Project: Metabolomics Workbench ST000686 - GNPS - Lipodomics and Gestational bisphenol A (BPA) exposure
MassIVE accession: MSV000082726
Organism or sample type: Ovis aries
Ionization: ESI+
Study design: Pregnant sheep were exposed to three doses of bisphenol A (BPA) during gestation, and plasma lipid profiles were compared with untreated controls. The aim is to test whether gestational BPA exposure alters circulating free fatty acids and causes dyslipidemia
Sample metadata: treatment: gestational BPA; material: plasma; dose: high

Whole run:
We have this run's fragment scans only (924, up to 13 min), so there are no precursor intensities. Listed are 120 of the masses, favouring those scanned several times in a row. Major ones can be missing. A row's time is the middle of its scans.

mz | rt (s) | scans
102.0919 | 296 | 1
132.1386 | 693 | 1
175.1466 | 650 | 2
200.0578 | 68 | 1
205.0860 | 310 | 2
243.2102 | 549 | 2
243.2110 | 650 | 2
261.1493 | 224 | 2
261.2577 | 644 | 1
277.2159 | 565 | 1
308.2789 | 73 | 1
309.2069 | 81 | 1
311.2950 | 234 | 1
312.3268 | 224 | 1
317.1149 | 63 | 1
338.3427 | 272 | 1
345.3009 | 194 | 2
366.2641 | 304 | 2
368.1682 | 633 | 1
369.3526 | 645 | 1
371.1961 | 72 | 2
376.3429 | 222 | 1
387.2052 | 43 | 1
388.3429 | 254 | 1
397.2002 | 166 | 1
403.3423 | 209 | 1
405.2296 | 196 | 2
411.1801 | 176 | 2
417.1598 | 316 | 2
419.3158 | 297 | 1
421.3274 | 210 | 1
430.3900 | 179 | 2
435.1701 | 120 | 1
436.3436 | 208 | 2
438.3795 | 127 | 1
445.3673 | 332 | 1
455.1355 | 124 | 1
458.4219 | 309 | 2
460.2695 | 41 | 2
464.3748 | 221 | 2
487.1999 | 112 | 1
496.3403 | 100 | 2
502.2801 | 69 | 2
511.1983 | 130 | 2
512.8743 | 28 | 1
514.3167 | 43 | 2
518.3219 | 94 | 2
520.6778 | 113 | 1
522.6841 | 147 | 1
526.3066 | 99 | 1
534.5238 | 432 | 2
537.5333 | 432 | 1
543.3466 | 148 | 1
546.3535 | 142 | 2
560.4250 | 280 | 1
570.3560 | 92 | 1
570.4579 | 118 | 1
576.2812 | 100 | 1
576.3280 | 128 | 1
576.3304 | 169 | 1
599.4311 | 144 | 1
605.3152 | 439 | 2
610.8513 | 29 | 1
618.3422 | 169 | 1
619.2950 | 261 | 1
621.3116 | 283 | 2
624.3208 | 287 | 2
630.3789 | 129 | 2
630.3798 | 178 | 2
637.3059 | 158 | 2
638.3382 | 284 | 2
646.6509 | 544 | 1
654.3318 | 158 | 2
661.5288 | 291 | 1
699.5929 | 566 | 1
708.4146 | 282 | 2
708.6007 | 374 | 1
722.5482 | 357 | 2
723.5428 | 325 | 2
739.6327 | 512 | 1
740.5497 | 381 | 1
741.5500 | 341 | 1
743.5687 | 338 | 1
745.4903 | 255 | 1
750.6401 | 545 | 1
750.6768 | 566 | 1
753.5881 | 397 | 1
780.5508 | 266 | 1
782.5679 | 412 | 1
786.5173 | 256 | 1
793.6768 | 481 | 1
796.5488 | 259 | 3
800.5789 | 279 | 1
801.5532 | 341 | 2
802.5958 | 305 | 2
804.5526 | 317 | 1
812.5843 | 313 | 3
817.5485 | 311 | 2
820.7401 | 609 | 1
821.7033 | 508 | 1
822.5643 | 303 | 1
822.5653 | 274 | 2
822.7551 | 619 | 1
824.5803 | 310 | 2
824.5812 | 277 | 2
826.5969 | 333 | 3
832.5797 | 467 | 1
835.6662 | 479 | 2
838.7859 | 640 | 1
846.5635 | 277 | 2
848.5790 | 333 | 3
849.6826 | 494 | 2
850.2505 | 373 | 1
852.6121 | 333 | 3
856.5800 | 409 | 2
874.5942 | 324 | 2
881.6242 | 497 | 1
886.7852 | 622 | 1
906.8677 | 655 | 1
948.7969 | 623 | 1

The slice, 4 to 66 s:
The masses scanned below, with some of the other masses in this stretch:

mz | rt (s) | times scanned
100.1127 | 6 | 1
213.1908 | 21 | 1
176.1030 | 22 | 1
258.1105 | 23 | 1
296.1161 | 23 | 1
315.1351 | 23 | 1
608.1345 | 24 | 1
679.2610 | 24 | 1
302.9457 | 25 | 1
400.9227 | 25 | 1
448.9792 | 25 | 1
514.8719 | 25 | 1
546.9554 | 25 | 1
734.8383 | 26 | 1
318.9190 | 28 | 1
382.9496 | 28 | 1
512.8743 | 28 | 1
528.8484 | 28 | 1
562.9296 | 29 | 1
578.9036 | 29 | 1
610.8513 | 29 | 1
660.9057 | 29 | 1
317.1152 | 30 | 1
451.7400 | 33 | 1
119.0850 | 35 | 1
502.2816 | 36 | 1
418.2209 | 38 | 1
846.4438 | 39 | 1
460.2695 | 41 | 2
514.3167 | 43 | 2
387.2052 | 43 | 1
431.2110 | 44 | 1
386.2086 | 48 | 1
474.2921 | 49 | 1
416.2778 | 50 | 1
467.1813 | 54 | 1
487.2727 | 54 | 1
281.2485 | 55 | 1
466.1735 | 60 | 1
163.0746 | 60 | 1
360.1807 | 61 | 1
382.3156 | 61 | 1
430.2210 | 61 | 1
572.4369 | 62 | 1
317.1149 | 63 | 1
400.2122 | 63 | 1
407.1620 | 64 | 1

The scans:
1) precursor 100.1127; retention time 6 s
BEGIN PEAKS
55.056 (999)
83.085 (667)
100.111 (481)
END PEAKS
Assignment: Ion formula C6H14N+; adduct and structure open.

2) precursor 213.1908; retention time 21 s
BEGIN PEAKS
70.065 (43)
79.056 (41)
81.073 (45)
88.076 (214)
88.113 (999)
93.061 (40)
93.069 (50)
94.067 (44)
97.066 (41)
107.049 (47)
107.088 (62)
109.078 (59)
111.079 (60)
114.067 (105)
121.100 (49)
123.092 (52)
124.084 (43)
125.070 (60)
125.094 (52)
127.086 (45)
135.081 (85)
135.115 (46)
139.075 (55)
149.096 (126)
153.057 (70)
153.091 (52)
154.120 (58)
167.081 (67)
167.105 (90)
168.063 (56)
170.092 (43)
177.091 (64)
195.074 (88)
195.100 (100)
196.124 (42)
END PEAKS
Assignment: Not annotated.

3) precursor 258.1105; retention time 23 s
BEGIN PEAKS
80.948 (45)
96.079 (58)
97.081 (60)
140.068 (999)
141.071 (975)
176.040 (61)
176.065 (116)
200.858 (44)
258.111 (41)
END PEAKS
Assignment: Ion formula C8H21NO6P+; adduct and structure open. A better scan would help confirm this.

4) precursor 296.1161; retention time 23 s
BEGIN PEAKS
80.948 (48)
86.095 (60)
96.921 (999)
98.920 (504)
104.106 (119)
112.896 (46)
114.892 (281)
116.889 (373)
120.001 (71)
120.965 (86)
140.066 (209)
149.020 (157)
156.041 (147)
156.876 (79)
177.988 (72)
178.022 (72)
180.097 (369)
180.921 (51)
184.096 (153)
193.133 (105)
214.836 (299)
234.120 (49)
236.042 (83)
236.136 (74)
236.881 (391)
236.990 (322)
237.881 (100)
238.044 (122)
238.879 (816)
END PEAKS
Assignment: Small ions: 104.106 C5H14NO+, 86.095 C5H12N+.

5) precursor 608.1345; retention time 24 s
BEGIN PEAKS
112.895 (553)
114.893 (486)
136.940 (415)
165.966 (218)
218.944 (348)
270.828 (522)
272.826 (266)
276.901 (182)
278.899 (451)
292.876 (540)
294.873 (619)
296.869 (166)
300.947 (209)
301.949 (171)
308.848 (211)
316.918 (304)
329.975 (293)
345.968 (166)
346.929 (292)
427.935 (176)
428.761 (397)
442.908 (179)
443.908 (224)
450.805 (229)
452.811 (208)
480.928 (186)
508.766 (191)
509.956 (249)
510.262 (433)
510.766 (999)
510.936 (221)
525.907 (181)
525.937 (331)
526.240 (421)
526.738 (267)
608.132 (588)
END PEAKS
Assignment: Reads as inorganic or metal-containing ion.

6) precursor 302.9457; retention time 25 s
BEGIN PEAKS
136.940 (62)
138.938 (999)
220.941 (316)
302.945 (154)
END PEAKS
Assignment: Reads as inorganic or metal-containing ion.

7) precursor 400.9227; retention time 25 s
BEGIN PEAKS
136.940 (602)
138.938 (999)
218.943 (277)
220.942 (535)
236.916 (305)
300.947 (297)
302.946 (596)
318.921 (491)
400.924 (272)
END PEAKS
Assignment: Reads as inorganic or metal-containing ion.

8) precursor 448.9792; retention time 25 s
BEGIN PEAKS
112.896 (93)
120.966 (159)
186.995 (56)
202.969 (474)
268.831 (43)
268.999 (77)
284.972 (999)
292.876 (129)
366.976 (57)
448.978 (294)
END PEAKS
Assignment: Reads as inorganic or metal-containing ion.

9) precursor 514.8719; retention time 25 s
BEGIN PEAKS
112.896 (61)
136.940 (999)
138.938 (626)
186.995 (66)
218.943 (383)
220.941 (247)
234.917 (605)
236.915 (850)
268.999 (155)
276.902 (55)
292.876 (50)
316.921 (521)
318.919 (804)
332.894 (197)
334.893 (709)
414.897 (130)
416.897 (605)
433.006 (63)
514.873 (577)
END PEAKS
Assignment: Reads as inorganic or metal-containing ion.

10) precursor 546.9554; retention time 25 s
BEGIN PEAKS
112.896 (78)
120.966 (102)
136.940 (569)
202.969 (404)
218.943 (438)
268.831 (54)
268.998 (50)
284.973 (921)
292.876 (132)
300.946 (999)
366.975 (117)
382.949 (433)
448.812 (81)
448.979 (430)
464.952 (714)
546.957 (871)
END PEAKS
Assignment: Reads as inorganic or metal-containing ion.

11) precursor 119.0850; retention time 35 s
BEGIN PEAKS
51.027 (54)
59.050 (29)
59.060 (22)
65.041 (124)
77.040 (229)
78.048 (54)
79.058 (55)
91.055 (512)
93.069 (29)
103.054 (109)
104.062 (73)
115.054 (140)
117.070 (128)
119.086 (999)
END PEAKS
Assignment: Ion formula C9H11+; adduct and structure open. Likely class: Benzene and substituted derivatives.

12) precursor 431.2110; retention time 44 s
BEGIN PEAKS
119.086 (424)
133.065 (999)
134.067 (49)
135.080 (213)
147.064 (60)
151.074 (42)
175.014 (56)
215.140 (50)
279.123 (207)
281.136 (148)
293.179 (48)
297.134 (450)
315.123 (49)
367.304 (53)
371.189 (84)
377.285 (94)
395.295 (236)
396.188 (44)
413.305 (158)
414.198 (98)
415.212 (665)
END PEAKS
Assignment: C24H31O7+; most likely C24H30O7 as [M+H]+. No structure assigned.

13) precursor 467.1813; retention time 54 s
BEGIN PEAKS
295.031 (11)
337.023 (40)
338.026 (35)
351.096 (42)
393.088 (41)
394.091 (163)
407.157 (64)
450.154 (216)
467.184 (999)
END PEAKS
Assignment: Losses from the precursor: C2H4O2 to 407.157. Ion formula probably C25H32KO6+. This ion alone may not settle the call.

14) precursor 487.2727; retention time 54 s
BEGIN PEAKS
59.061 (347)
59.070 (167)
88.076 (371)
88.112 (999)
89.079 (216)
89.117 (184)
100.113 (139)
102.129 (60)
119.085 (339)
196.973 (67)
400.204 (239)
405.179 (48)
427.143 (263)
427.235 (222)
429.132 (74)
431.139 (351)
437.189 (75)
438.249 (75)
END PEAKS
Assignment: Small ions: 102.129 C6H16N+, 100.113 C6H14N+, 88.112 C5H14N+, 88.076 C4H10NO+, 59.061 C2H7N2+.

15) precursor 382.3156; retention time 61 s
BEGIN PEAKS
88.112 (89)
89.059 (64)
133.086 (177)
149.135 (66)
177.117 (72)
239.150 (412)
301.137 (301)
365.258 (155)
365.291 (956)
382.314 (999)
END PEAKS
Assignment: Losses from the precursor: NH3 to 365.291. Small ions: 89.059 C4H9O2+, 88.112 C5H14N+.

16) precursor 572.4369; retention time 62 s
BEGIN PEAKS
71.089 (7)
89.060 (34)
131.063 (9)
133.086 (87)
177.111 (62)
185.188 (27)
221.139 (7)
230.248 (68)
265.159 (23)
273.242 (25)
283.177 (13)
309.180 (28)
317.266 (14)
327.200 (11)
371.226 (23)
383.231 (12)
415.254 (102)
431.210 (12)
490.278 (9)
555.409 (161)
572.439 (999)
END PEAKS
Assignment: Peaks explained: 555.409 C28H59O10+, 415.254 C18H39O10+, 230.248 C14H32NO+, 177.111 C8H17O4+, 133.086 C6H13O3+, 89.060 C4H9O2+. Ion formula C28H62NO10+; adduct and structure open. Likely class: Organooxygen compounds.

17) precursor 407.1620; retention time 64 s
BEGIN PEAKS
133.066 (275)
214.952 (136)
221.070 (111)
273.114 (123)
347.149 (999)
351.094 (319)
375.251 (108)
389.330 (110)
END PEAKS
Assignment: Formula candidates: C23H23N2O5+ 0.09.

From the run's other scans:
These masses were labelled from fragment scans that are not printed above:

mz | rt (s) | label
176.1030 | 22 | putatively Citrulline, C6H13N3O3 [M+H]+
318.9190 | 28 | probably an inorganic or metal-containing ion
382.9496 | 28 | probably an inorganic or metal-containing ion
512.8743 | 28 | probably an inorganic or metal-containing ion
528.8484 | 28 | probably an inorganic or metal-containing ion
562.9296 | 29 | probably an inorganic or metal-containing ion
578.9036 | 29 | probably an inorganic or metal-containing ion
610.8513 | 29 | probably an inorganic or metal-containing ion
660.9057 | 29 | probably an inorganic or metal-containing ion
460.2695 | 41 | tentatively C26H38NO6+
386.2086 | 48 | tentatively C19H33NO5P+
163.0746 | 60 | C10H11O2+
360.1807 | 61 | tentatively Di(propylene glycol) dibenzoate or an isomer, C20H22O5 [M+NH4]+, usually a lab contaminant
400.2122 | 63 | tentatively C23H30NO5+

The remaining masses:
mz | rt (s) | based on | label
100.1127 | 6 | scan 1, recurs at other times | C6H14N+ (perhaps background, or a peak's tail)
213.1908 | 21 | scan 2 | no label
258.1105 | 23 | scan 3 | probably C8H21NO6P+
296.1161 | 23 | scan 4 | no label
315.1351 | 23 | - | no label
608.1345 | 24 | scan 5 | probably an inorganic or metal-containing ion
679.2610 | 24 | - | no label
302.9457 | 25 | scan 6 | probably an inorganic or metal-containing ion
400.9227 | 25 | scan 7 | probably an inorganic or metal-containing ion
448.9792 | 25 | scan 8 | probably an inorganic or metal-containing ion
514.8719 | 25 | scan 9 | probably an inorganic or metal-containing ion
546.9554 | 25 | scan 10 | probably an inorganic or metal-containing ion
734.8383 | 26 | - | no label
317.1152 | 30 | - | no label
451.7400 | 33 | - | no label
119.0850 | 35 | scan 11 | C9H11+
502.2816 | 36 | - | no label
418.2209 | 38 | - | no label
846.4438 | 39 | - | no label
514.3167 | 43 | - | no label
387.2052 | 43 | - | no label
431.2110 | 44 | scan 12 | probably C24H30O7 [M+H]+
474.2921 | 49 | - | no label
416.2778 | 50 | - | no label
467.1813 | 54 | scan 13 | tentatively C25H32KO6+
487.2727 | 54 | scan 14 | no label
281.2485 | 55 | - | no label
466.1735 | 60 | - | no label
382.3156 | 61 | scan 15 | no label
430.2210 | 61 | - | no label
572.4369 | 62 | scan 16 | C28H62NO10+
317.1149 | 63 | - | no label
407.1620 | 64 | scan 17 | no label